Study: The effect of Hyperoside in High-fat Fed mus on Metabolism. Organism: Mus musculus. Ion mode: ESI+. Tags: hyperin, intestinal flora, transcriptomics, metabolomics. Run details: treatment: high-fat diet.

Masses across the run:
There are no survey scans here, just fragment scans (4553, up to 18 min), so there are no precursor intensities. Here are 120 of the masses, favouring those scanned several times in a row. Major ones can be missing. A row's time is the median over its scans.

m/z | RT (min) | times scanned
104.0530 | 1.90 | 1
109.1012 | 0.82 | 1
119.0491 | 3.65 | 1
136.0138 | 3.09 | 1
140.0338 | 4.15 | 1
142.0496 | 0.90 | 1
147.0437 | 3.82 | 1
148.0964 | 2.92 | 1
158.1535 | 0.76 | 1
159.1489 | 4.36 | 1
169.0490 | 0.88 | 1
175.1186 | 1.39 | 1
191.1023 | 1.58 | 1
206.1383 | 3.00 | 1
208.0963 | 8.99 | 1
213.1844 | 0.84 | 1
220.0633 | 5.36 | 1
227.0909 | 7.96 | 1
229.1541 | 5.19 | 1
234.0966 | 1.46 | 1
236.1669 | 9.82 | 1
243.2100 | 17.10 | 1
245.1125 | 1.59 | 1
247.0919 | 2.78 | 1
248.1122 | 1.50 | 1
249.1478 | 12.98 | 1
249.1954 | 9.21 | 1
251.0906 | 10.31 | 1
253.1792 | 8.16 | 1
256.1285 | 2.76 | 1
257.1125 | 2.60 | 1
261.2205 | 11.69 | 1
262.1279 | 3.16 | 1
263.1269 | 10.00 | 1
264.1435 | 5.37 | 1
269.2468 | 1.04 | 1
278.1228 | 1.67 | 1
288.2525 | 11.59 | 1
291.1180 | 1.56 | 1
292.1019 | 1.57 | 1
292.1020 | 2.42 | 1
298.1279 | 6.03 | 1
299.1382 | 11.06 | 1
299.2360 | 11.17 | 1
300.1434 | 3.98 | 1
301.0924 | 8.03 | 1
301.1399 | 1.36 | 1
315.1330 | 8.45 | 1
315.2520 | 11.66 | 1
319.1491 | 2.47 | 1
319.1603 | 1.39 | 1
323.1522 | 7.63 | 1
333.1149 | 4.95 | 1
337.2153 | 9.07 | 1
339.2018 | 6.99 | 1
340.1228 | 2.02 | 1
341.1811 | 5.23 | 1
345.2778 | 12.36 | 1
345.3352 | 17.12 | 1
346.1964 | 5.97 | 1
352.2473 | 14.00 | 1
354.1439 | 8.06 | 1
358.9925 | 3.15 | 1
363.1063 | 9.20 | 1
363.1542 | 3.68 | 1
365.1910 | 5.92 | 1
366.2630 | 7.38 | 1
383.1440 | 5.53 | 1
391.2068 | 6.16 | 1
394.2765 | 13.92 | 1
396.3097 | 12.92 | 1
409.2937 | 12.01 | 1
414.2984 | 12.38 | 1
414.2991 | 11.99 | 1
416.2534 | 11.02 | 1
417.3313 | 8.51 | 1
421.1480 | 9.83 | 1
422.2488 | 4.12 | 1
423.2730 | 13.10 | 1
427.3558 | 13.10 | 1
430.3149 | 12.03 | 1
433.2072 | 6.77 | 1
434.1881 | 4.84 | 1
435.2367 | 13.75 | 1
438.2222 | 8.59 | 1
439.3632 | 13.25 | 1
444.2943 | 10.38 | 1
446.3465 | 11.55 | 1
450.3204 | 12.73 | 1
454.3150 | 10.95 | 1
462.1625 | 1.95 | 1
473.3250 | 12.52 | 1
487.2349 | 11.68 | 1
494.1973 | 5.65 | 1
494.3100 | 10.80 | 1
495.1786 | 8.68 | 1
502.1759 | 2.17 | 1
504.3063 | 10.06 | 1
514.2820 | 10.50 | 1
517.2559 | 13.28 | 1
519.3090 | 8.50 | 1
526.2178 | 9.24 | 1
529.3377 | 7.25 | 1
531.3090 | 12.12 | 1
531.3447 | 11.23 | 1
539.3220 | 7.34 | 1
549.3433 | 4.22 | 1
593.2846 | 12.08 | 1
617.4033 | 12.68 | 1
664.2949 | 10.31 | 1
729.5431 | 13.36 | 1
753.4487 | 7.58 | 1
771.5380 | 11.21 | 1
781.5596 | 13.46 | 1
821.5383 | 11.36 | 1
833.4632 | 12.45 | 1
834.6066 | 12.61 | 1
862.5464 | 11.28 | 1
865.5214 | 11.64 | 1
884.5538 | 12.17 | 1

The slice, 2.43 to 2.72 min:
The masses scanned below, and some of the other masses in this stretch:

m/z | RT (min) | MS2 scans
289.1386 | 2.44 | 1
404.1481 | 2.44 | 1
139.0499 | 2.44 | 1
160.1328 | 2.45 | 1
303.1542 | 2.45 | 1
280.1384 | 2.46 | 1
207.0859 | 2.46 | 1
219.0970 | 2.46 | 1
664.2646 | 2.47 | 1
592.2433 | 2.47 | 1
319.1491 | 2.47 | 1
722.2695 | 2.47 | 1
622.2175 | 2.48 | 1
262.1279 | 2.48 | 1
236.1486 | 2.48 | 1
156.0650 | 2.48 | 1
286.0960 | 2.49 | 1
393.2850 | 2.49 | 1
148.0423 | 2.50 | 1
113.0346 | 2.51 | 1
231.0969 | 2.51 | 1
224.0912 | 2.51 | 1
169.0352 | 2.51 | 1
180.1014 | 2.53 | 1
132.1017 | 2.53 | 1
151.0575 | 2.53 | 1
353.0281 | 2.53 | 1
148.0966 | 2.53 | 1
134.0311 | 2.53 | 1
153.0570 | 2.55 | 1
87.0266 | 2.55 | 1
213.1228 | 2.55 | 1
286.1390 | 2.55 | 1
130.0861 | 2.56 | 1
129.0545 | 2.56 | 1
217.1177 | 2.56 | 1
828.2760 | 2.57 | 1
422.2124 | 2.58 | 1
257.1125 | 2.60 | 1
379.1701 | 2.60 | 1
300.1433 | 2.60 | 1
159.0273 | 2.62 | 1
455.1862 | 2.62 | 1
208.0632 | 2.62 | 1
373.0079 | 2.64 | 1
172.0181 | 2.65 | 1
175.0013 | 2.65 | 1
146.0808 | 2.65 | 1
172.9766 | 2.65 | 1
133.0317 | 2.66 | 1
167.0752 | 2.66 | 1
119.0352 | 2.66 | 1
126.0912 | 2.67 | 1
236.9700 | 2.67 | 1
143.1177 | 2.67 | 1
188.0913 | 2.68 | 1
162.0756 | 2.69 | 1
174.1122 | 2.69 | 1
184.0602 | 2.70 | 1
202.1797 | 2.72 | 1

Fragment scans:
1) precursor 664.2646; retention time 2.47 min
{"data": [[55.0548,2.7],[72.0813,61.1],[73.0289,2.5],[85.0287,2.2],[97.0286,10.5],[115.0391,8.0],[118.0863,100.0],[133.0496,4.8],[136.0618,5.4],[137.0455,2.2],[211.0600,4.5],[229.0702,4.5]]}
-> Fragments with one fitting formula: 136.0618 C5H6N5+, 118.0863 C5H12NO2+, 115.0391 C5H7O3+, 97.0286 C5H5O2+. Formula: undetermined. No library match.

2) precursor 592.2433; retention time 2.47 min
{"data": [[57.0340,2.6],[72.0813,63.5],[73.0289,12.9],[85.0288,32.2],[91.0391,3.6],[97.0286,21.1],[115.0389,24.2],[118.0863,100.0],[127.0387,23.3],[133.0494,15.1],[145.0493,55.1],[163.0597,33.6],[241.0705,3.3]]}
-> Ion formula probably C22H42NO17+. Confidence 0.66.
Peak assignments: 73.0289 = C3H5O2+; 85.0288 = C4H5O2+; 97.0286 = C5H5O2+; 115.0389 = C5H7O3+; 127.0387 = C6H7O3+; 133.0494 = C5H9O4+; 145.0493 = C6H9O4+; 163.0597 = C6H11O5+

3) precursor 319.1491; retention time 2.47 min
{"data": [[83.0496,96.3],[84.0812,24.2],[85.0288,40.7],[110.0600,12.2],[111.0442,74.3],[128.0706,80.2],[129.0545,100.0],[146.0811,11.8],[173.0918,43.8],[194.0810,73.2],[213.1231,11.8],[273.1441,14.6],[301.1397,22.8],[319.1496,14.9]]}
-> Likely formula C13H22N2O7 ([M+H]+, ion C13H23N2O7+). Confidence 0.94.
Peak assignments: 83.0496 = C5H7O+; 84.0812 = C5H10N+; 85.0288 = C4H5O2+; 110.0600 = C6H8NO+; 111.0442 = C6H7O2+; 128.0706 = C6H10NO2+; 129.0545 = C6H9O3+; 146.0811 = C6H12NO3+; 173.0918 = C7H13N2O3+; 194.0810 = C10H12NO3+; 213.1231 = C10H17N2O3+; 273.1441 = C12H21N2O5+ (CH2O2 lost); 301.1397 = C13H21N2O6+ (H2O lost); 319.1496 = C13H23N2O7+ precursor
Candidates for C13H22N2O7 [M+H]+, with the chance of each: CC1OC(O)C(O)C(NC(=O)C2(C)NC(=O)CC2(C)O)C1O, p=0.45; CC(=O)NC(CCCCNC(CCC(=O)O)C(=O)O)C(=O)O (in silico), p=0.05; not listed, p=0.50

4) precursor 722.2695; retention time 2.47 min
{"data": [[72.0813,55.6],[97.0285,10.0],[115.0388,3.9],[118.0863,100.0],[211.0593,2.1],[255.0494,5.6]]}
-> Fragments with one fitting formula: 118.0863 C5H12NO2+, 97.0285 C5H5O2+. Formula: undetermined. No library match.

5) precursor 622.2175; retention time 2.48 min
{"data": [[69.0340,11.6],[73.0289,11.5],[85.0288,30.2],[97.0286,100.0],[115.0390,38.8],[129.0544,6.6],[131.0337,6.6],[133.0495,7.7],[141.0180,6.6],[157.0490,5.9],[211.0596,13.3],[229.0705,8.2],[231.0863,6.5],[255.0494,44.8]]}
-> Likely formula C22H36O19 ([M+NH4]+, ion C22H40NO19+). Confidence 0.97. Likely class: Organooxygen compounds.
Peak assignments: 69.0340 = C4H5O+; 73.0289 = C3H5O2+; 85.0288 = C4H5O2+; 97.0286 = C5H5O2+; 115.0390 = C5H7O3+; 129.0544 = C6H9O3+; 131.0337 = C5H7O4+; 133.0495 = C5H9O4+; 141.0180 = C6H5O4+; 157.0490 = C7H9O4+; 211.0596 = C10H11O5+; 229.0705 = C10H13O6+; 231.0863 = C10H15O6+; 255.0494 = C11H11O7+

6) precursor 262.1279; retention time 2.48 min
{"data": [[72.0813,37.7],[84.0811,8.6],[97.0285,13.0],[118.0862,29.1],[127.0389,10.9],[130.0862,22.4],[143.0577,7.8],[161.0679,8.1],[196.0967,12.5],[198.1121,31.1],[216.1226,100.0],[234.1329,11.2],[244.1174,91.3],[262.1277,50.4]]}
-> The ion is C11H20NO6+. Confidence 1.00. Likely class: Carboxylic acids and derivatives.
Peak assignments: 72.0813 = C4H10N+; 84.0811 = C5H10N+; 97.0285 = C5H5O2+; 118.0862 = C5H12NO2+; 127.0389 = C6H7O3+; 130.0862 = C6H12NO2+; 196.0967 = C10H14NO3+; 198.1121 = C10H16NO3+ (CH2O2 + H2O lost); 216.1226 = C10H18NO4+ (CH2O2 lost); 234.1329 = C10H20NO5+ (CO lost); 244.1174 = C11H18NO5+ (H2O lost); 262.1277 = C11H20NO6+ precursor

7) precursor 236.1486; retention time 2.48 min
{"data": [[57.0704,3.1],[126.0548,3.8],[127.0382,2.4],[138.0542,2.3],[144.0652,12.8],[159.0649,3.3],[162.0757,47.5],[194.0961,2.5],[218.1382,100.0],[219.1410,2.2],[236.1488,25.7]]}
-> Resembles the [M+H]+ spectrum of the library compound (CCC(C)C(C)NC(C=O)C(O)C(O)C(O)CO, m/z 264.1805); the precursor differs by -C2H4. So [M+H]+ of C10H21NO5.
Peak assignments: 57.0704 = C4H9+; 126.0548 = C6H8NO2+; 127.0382 = C6H7O3+; 162.0757 = C6H12NO4+ (C4H10O lost); 218.1382 = C10H20NO4+ (H2O lost); 236.1488 = C10H22NO5+ precursor

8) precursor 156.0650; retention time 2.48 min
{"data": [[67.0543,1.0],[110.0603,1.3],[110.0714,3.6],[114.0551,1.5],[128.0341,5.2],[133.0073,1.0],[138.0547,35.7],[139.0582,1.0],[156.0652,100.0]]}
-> The ion is C7H10NO3+. Confidence 1.00.
Peak assignments: 114.0551 = C5H8NO2+ (C2H2O lost); 128.0341 = C5H6NO3+ (C2H4 lost); 138.0547 = C7H8NO2+ (H2O lost); 156.0652 = C7H10NO3+ precursor

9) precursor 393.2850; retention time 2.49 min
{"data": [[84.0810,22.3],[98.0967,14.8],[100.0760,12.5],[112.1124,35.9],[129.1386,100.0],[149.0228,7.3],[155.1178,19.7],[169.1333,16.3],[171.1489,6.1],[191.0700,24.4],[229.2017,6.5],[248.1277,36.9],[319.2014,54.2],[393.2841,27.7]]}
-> Likely formula C21H36N4O3 ([M+H]+, ion C21H37N4O3+). Confidence 0.92.
Peak assignments: 84.0810 = C5H10N+; 98.0967 = C6H12N+; 100.0760 = C5H10NO+; 112.1124 = C7H14N+; 129.1386 = C7H17N2+; 149.0228 = C8H5O3+; 155.1178 = C8H15N2O+; 169.1333 = C9H17N2O+; 171.1489 = C9H19N2O+; 191.0700 = C11H11O3+; 229.2017 = C11H25N4O+; 248.1277 = C14H18NO3+; 319.2014 = C18H27N2O3+ (C3H10N2 lost); 393.2841 = C21H37N4O3+ precursor
Candidates for C21H36N4O3 [M+H]+, with the chance of each: COc1ccc(C=CC(=O)NCCCNCCCCNCCCN)cc1OC (in silico), p=0.15; not listed, p=0.85

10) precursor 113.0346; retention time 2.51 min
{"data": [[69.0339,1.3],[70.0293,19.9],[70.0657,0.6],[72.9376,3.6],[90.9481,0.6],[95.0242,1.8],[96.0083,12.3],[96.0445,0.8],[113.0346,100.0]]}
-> Uracil, C4H4N2O2, [M+H]+, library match (level 2). SMILES O=c1cc[nH]c(=O)[nH]1. (Diazines).
Peak assignments: 70.0293 = C3H4NO+ (HNCO lost); 95.0242 = C4H3N2O+ (H2O lost); 96.0083 = C4H2NO2+ (NH3 lost); 113.0346 = C4H5N2O2+ precursor

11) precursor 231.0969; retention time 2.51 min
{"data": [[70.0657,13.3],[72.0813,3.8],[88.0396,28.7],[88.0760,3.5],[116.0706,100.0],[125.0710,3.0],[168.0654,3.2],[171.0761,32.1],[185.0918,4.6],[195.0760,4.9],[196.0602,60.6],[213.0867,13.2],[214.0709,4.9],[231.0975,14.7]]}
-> Likely Aspartyl-proline, NC(CC(=O)O)C(=O)N1CCCC1C(=O)O or a close isomer (C9H14N2O5, [M+H]+). Confidence 0.71. Likely class: Carboxylic acids and derivatives.
Peak assignments: 70.0657 = C4H8N+; 88.0396 = C3H6NO2+; 116.0706 = C5H10NO2+; 171.0761 = C7H11N2O3+ (C2H4O2 lost); 185.0918 = C8H13N2O3+ (CH2O2 lost); 195.0760 = C9H11N2O3+ (2 H2O lost); 196.0602 = C9H10NO4+ (H2O + NH3 lost); 213.0867 = C9H13N2O4+ (H2O lost); 214.0709 = C9H12NO5+ (NH3 lost); 231.0975 = C9H15N2O5+ precursor

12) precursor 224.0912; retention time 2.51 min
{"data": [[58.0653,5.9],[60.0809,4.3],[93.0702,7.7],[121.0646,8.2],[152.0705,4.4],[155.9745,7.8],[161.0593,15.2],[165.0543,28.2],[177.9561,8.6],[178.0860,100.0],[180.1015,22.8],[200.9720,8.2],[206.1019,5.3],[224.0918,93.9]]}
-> Likely formula C11H13NO4 ([M+H]+, ion C11H14NO4+). Confidence 0.91. Likely class: Carboxylic acids and derivatives.
Peak assignments: 58.0653 = C3H8N+; 60.0809 = C3H10N+; 93.0702 = C7H9+; 121.0646 = C8H9O+; 152.0705 = C8H10NO2+ (C3H4O2 lost); 161.0593 = C10H9O2+ (CH5NO2 lost); 165.0543 = C9H9O3+ (C2H5NO lost); 178.0860 = C10H12NO2+ (CH2O2 lost); 180.1015 = C10H14NO2+ (CO2 lost); 224.0918 = C11H14NO4+ precursor

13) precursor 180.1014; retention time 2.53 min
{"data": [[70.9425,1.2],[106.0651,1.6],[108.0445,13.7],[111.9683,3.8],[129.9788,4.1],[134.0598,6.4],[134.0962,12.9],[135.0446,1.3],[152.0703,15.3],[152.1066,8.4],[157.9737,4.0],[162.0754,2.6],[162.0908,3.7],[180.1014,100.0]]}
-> The ion is C10H14NO2+. Confidence 1.00.
Peak assignments: 106.0651 = C7H8N+ (C3H6O2 lost); 108.0445 = C6H6NO+ (C4H8O lost); 134.0598 = C8H8NO+ (C2H6O lost); 134.0962 = C9H12N+ (CH2O2 lost); 135.0446 = C8H7O2+ (C2H7N lost); 152.0703 = C8H10NO2+ (C2H4 lost); 152.1066 = C9H14NO+ (CO lost); 162.0908 = C10H12NO+ (H2O lost); 180.1014 = C10H14NO2+ precursor

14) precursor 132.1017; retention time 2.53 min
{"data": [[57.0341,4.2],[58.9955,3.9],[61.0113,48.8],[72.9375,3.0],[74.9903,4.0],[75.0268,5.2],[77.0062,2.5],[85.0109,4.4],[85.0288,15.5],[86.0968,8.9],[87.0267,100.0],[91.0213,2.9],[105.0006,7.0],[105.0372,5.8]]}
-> The ion is C6H14NO2+. Some main peaks are unassigned, so the spectrum may be mixed.

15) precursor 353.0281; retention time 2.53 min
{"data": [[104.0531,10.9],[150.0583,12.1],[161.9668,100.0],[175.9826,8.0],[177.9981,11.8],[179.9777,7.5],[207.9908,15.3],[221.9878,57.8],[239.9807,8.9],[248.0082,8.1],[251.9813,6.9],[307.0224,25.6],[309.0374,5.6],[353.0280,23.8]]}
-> Mass differences fit CH2O2 to 307.0224. Tentative formulas, best first: C10H13N2O10S+, score 0.16. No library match.

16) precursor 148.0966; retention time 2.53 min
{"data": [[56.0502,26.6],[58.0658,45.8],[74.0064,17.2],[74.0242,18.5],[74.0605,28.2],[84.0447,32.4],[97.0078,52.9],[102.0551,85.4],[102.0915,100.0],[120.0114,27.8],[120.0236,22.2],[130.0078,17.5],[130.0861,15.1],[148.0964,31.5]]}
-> The ion is C6H14NO3+. Confidence 1.00. Likely class: Carboxylic acids and derivatives.
Peak assignments: 56.0502 = C3H6N+ (C3H8O3 lost); 58.0658 = C3H8N+ (C3H6O3 lost); 74.0242 = C2H4NO2+ (C4H10O lost); 74.0605 = C3H8NO+ (C3H6O2 lost); 84.0447 = C4H6NO+; 102.0551 = C4H8NO2+ (C2H6O lost); 102.0915 = C5H12NO+ (CH2O2 lost); 130.0861 = C6H12NO2+ (H2O lost); 148.0964 = C6H14NO3+ precursor

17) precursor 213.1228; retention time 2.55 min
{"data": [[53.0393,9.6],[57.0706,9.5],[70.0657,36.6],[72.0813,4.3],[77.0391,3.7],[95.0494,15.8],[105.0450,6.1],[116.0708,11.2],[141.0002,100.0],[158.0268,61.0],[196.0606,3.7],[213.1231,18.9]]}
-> Likely formula C10H16N2O3 ([M+H]+, ion C10H17N2O3+). Some main peaks are unassigned, so the spectrum may be mixed.

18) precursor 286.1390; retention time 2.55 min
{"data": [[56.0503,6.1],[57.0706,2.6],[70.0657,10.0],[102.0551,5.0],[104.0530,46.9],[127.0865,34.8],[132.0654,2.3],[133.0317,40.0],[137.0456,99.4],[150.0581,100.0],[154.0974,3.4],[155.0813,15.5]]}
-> The ion is C12H20N3O5+. Some main peaks are unassigned, so the spectrum may be mixed.

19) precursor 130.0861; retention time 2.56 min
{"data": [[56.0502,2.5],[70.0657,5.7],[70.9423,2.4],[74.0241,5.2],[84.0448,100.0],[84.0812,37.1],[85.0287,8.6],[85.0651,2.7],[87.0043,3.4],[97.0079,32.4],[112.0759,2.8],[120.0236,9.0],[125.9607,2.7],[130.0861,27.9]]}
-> The ion is C6H12NO2+. Confidence 1.00.
Peak assignments: 70.0657 = C4H8N+ (C2H4O2 lost); 74.0241 = C2H4NO2+ (C4H8 lost); 84.0448 = C4H6NO+ (C2H6O lost); 84.0812 = C5H10N+ (CH2O2 lost); 85.0287 = C4H5O2+ (C2H7N lost); 130.0861 = C6H12NO2+ precursor
Candidates for C6H11NO2 [M+H]+, with the chance of each: Pipecolic acid, O=C(O)C1CCCCN1, p=0.14; 2-iminohexanoic acid, CCCCC(=N)C(=O)O, p=0.04; 2-imino-3-methylpentanoic acid, CCC(C)C(=N)C(=O)O, p=0.03; not listed, p=0.79

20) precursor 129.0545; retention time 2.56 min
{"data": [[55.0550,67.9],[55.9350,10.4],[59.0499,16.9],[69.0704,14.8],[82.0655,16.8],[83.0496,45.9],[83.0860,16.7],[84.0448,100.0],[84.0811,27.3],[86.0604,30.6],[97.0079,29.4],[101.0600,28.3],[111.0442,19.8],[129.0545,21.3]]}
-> Mass differences fit H2O to 111.0442, CO to 101.0600, CH2O2 to 83.0496, C2H2O3 to 55.0550. Fragments with one fitting formula: 111.0442 C6H7O2+, 101.0600 C5H9O2+, 84.0448 C4H6NO+, 83.0496 C5H7O+. Often a marker: 84.0448 (glutamate or glutamine fragment); isomers are possible. Formula: undetermined. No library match.

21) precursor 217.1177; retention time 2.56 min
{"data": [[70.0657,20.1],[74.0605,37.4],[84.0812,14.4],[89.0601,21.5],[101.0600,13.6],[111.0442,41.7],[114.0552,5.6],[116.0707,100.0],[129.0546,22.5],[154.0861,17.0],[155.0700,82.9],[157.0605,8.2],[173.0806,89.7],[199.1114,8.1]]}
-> Likely formula C9H16N2O4 ([M+H]+, ion C9H17N2O4+). Confidence 0.97. Likely class: Carboxylic acids and derivatives.
Peak assignments: 70.0657 = C4H8N+; 74.0605 = C3H8NO+; 84.0812 = C5H10N+; 89.0601 = C4H9O2+; 101.0600 = C5H9O2+; 111.0442 = C6H7O2+; 114.0552 = C5H8NO2+; 116.0707 = C5H10NO2+; 129.0546 = C6H9O3+ (C3H8N2O lost); 154.0861 = C8H12NO2+ (CH5NO2 lost); 155.0700 = C8H11O3+ (CH6N2O lost); 157.0605 = C6H9N2O3+ (C3H8O lost); 173.0806 = C8H13O4+ (CH4N2 lost)

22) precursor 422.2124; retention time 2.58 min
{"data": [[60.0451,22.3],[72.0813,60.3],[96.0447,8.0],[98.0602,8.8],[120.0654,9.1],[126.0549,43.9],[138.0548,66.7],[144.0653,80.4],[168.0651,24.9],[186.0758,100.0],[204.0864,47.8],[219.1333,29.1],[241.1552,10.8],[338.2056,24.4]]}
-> Likely formula C17H31N3O9 ([M+H]+, ion C17H32N3O9+). Confidence 0.87.
Peak assignments: 60.0451 = C2H6NO+; 72.0813 = C4H10N+; 96.0447 = C5H6NO+; 98.0602 = C5H8NO+; 120.0654 = C4H10NO3+; 126.0549 = C6H8NO2+; 138.0548 = C7H8NO2+; 144.0653 = C6H10NO3+; 168.0651 = C8H10NO3+; 186.0758 = C8H12NO4+; 204.0864 = C8H14NO5+; 219.1333 = C9H19N2O4+; 241.1552 = C12H21N2O3+
Candidates for C17H31N3O9 [M+H]+, with the chance of each: CC(=O)NC1C(OC(C)C(N)C(=O)NC(C(=O)O)C(C)C)OC(CO)C(O)C1O (in silico), p=0.17; not listed, p=0.83

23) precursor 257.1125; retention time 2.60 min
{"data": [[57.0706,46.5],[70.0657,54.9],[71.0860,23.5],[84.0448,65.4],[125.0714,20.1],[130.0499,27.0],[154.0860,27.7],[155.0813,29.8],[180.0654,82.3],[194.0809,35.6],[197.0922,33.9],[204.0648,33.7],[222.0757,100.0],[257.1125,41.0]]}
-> The ion is C11H17N2O5+. Confidence 0.98.
Peak assignments: 57.0706 = C4H9+; 70.0657 = C4H8N+; 71.0860 = C5H11+; 84.0448 = C4H6NO+; 125.0714 = C6H9N2O+; 130.0499 = C5H8NO3+; 154.0860 = C8H12NO2+; 155.0813 = C7H11N2O2+; 180.0654 = C9H10NO3+ (C2H7NO2 lost); 194.0809 = C10H12NO3+ (CH5NO2 lost); 197.0922 = C9H13N2O3+ (C2H4O2 lost); 204.0648 = C11H10NO3+ (2 H2O + NH3 lost); 222.0757 = C11H12NO4+ (H2O + NH3 lost); 257.1125 = C11H17N2O5+ precursor

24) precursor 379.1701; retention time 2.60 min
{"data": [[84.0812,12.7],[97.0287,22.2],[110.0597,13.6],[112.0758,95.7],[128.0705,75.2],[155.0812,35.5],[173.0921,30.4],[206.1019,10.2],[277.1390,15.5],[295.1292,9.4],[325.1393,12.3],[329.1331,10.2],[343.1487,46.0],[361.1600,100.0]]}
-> Likely formula C15H26N2O9 ([M+H]+, ion C15H27N2O9+). Confidence 0.91.
Peak assignments: 84.0812 = C5H10N+; 97.0287 = C5H5O2+; 110.0597 = C6H8NO+; 112.0758 = C6H10NO+; 128.0705 = C6H10NO2+; 155.0812 = C7H11N2O2+; 173.0921 = C7H13N2O3+; 206.1019 = C8H16NO5+; 277.1390 = C11H21N2O6+; 295.1292 = C14H19N2O5+; 325.1393 = C15H21N2O6+ (3 H2O lost); 329.1331 = C14H21N2O7+; 343.1487 = C15H23N2O7+ (2 H2O lost); 361.1600 = C15H25N2O8+ (H2O lost)

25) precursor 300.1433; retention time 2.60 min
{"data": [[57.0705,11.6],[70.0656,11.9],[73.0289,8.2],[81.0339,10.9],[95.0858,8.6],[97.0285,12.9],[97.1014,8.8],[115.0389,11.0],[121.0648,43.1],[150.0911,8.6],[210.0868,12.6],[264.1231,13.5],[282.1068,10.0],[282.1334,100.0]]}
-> Likely formula C14H21NO6 ([M+H]+, ion C14H22NO6+). Confidence 0.97.
Peak assignments: 57.0705 = C4H9+; 70.0656 = C4H8N+; 73.0289 = C3H5O2+; 81.0339 = C5H5O+; 95.0858 = C7H11+; 97.0285 = C5H5O2+; 97.1014 = C7H13+; 115.0389 = C5H7O3+; 121.0648 = C8H9O+; 150.0911 = C9H12NO+; 264.1231 = C14H18NO4+ (2 H2O lost); 282.1334 = C14H20NO5+ (H2O lost)
Candidates for C14H21NO6 [M+H]+, with the chance of each: O=CC(NCCc1ccccc1O)C(O)C(O)C(O)CO, p=0.11; Oc1ccc(CCNCC2(O)OCC(O)C(O)C2O)cc1 (in silico), p=0.06; O=CC(O)C(O)C(O)C(O)CNCCc1ccc(O)cc1 (in silico), p=0.03; OCC1OC(O)(CNCCc2ccc(O)cc2)C(O)C1O (in silico), p=0.03; not listed, p=0.77

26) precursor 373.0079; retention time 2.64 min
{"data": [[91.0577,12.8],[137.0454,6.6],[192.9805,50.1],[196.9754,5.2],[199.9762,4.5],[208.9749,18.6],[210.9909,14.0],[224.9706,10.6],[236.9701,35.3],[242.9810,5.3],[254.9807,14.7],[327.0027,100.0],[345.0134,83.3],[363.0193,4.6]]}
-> Mass differences fit CO to 345.0134, CH2O2 to 327.0027. Fragments with one fitting formula: 137.0454 C5H5N4O+. Tentative formulas, best first: C11H9N4O9S+, score 0.14. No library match.

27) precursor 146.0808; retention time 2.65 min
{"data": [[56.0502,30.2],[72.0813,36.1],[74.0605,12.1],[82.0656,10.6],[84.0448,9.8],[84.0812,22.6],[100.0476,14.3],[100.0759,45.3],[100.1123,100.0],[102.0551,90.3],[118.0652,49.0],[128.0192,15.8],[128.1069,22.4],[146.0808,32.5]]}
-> Likely formula C6H11NO3 ([M+H]+, ion C6H12NO3+). Confidence 0.79.
Peak assignments: 56.0502 = C3H6N+ (C3H6O3 lost); 72.0813 = C4H10N+ (C2H2O3 lost); 74.0605 = C3H8NO+ (C3H4O2 lost); 82.0656 = C5H8N+ (CH2O2 + H2O lost); 84.0448 = C4H6NO+ (C2H6O2 lost); 84.0812 = C5H10N+ (CH2O3 lost); 100.0759 = C5H10NO+ (CH2O2 lost); 102.0551 = C4H8NO2+ (C2H4O lost); 146.0808 = C6H12NO3+ precursor

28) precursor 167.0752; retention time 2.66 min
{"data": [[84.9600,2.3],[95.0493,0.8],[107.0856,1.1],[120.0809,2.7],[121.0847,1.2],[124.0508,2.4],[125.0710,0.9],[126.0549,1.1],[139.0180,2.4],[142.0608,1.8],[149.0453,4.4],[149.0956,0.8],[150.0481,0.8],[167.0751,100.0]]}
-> Fragments with one fitting formula: 120.0809 C8H10N+, 107.0856 C8H11+. Often a marker: 120.0809 (phenylalanine immonium); isomers are possible. Formula: undetermined. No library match.

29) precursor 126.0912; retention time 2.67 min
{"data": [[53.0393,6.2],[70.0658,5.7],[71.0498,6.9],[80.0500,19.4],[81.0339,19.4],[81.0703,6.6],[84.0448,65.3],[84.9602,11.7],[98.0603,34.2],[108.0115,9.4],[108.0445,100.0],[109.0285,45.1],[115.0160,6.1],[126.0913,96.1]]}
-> Likely formula C7H11NO ([M+H]+, ion C7H12NO+).

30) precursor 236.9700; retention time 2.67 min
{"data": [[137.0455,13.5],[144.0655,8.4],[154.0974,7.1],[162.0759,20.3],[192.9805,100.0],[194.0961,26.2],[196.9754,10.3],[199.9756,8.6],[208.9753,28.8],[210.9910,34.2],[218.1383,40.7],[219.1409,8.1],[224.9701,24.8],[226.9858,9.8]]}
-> Mass differences fit CO to 208.9753, CO2 to 192.9805. Formula: undetermined. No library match.

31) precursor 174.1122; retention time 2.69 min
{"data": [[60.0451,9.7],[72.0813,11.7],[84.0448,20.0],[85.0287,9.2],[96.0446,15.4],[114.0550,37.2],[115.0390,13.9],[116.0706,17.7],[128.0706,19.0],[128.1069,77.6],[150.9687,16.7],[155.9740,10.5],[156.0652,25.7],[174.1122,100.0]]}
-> Likely formula C8H15NO3 ([M+H]+, ion C8H16NO3+). Confidence 0.91.
Peak assignments: 60.0451 = C2H6NO+; 72.0813 = C4H10N+; 84.0448 = C4H6NO+ (C4H10O2 lost); 85.0287 = C4H5O2+ (C4H11NO lost); 96.0446 = C5H6NO+; 114.0550 = C5H8NO2+ (C3H8O lost); 115.0390 = C5H7O3+ (C3H9N lost); 116.0706 = C5H10NO2+ (C3H6O lost); 128.0706 = C6H10NO2+ (C2H6O lost); 128.1069 = C7H14NO+ (CH2O2 lost); 174.1122 = C8H16NO3+ precursor
Candidates for C8H15NO3 [M+H]+, with the chance of each: 4-hydroxy-1-propylpyrrolidine-2-carboxylic acid, CCCN1CC(O)CC1C(=O)O, p=0.18; CC(=O)CC(C)NC(C)C(=O)O, p=0.09; not listed, p=0.73

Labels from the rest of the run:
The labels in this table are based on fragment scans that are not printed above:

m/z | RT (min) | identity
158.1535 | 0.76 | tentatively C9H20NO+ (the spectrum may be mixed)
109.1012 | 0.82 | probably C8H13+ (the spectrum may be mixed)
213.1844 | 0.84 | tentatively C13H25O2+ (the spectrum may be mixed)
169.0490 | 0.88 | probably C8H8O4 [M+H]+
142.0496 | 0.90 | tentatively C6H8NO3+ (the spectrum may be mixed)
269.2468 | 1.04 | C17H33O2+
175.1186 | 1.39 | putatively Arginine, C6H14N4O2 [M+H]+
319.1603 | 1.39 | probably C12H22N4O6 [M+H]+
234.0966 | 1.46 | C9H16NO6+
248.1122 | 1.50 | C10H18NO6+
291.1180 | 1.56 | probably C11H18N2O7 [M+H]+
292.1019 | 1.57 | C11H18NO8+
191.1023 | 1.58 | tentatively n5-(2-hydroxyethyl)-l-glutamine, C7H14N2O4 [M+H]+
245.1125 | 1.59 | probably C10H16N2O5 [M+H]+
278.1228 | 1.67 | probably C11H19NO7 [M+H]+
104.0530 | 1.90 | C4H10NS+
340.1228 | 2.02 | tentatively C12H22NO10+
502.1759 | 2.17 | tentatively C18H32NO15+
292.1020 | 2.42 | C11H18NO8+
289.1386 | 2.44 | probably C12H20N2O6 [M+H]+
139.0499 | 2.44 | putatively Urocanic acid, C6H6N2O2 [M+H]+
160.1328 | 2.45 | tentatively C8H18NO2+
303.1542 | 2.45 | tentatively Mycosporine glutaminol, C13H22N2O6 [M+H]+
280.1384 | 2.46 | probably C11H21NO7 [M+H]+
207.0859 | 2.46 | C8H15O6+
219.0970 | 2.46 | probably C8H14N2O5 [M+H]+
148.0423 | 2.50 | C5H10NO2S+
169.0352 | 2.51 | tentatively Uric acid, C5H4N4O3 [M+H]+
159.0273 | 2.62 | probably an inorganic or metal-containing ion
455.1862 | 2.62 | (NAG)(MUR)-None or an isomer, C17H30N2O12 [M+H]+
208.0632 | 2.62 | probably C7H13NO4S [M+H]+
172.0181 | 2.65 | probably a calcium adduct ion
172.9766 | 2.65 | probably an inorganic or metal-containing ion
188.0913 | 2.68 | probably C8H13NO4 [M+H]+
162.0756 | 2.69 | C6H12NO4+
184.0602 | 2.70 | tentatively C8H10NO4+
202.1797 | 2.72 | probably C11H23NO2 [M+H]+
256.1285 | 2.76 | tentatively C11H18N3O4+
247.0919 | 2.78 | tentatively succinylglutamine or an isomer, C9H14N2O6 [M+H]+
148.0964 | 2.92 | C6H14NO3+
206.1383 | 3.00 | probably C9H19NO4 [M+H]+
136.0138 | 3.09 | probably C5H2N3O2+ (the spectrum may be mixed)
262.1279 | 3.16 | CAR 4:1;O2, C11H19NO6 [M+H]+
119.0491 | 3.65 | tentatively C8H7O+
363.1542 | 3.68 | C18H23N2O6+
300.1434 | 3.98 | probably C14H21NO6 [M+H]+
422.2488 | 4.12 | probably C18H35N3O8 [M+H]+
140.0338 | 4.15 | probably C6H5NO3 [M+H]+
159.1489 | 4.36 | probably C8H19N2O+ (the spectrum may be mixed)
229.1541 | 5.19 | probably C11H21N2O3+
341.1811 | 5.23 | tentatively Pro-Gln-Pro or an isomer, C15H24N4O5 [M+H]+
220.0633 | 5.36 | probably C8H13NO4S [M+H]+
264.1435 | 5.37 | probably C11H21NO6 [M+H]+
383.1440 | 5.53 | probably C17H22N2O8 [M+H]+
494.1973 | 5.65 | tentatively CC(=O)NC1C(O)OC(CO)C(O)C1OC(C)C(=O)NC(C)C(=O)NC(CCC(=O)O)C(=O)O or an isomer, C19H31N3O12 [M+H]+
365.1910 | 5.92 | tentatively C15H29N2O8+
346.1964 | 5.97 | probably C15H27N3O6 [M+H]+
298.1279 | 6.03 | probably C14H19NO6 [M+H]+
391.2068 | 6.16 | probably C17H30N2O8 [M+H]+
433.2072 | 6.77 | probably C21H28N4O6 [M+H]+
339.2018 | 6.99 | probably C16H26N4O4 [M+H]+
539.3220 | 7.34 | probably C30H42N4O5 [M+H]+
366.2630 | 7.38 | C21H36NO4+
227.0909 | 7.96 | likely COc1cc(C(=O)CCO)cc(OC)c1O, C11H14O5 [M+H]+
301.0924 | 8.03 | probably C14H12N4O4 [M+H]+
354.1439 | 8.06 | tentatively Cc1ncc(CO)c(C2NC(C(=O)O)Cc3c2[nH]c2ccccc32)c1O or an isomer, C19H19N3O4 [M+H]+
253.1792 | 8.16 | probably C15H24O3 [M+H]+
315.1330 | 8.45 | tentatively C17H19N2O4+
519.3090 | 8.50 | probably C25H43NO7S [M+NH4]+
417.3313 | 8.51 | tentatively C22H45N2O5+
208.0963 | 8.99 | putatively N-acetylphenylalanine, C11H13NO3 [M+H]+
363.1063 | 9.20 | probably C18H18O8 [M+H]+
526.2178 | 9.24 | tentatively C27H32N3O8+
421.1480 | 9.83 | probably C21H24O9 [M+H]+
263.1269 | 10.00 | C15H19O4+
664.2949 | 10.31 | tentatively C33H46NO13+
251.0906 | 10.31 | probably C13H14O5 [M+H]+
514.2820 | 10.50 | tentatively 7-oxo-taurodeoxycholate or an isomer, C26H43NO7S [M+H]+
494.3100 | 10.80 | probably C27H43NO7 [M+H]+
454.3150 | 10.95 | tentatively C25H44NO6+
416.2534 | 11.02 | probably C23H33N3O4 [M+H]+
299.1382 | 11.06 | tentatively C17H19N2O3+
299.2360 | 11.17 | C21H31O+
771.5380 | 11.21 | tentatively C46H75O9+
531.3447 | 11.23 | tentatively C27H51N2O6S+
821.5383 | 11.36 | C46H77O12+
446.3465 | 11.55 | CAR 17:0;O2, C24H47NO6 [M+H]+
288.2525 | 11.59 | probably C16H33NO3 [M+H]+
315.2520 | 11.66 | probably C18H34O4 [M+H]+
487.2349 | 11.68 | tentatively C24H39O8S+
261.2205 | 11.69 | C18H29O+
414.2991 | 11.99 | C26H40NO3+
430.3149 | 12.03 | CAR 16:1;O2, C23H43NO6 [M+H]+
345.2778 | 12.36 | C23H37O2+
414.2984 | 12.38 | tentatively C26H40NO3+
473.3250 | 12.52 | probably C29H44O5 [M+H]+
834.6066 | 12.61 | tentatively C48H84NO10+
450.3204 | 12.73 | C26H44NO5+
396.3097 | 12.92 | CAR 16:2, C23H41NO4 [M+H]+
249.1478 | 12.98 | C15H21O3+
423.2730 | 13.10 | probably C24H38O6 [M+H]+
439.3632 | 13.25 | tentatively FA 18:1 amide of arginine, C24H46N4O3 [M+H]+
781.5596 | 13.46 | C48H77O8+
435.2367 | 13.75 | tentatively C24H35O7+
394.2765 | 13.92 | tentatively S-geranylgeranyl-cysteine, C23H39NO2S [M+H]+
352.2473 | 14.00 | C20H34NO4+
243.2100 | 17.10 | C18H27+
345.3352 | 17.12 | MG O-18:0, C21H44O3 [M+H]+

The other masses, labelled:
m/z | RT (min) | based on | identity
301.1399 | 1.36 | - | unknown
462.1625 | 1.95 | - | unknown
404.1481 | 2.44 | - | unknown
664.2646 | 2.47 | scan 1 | unknown
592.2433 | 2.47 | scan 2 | tentatively C22H42NO17+
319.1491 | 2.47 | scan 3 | probably C13H22N2O7 [M+H]+
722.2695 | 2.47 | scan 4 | unknown
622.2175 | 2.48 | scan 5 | probably C22H36O19 [M+NH4]+
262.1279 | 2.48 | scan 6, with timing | probably [M+H-H2O]+ of the molecule that gives 280.1384 (C11H21NO7)
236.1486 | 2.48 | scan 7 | probably C10H21NO5 [M+H]+
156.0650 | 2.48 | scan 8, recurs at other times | C7H10NO3+ (perhaps background, or a peak's tail)
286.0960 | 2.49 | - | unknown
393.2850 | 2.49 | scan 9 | probably C21H36N4O3 [M+H]+
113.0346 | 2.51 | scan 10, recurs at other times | putatively Uracil, C4H4N2O2 [M+H]+ (perhaps background, or a peak's tail)
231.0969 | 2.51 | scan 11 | likely Aspartyl-proline or an isomer, C9H14N2O5 [M+H]+
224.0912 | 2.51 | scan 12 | probably C11H13NO4 [M+H]+
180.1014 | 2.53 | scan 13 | C10H14NO2+
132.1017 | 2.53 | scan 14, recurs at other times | probably C6H14NO2+ (the spectrum may be mixed) (perhaps background, or a peak's tail)
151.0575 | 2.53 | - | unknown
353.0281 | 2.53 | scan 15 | unknown
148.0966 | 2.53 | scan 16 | C6H14NO3+
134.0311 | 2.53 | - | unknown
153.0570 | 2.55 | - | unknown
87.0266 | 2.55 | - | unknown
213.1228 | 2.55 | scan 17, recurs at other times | probably C10H16N2O3 [M+H]+ (the spectrum may be mixed) (perhaps background, or a peak's tail)
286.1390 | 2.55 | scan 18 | probably C12H20N3O5+ (the spectrum may be mixed)
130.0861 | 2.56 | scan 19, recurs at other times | C6H12NO2+ (perhaps background, or a peak's tail)
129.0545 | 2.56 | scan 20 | unknown
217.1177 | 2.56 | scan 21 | probably C9H16N2O4 [M+H]+
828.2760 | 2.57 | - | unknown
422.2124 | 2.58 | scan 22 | probably C17H31N3O9 [M+H]+
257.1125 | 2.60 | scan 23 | C11H17N2O5+
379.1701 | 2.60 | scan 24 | probably C15H26N2O9 [M+H]+
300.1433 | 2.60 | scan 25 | probably C14H21NO6 [M+H]+
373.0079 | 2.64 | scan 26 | unknown
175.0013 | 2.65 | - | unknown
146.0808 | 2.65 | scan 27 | probably C6H11NO3 [M+H]+
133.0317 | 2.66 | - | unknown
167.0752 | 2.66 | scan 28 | unknown
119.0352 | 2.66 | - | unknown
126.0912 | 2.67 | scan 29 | probably C7H11NO [M+H]+
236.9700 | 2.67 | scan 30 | unknown
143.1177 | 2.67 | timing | probably [M+NH4]+ of the molecule that gives 126.0912 (C7H11NO)
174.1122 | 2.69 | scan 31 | probably C8H15NO3 [M+H]+
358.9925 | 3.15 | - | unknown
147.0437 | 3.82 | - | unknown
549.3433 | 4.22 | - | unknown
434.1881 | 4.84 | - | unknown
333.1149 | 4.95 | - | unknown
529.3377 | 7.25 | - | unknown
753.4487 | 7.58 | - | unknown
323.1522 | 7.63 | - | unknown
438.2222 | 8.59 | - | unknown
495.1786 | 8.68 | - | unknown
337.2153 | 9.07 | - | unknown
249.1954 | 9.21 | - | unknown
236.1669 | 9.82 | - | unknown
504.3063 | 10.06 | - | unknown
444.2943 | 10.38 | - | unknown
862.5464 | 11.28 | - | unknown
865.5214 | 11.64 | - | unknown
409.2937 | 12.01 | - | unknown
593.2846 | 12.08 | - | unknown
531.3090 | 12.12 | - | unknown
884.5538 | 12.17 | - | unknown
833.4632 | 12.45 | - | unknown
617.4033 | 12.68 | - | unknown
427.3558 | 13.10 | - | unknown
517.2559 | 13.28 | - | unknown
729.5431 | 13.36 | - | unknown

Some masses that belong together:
- At 2.46 min, 2 masses probably come from one molecule, C11H21NO7: 280.1384 [M+H]+ and 262.1279 [M+H-H2O]+.
- At 2.67 min, 2 masses probably come from one molecule, C7H11NO: 126.0912 [M+H]+ and 143.1177 [M+NH4]+.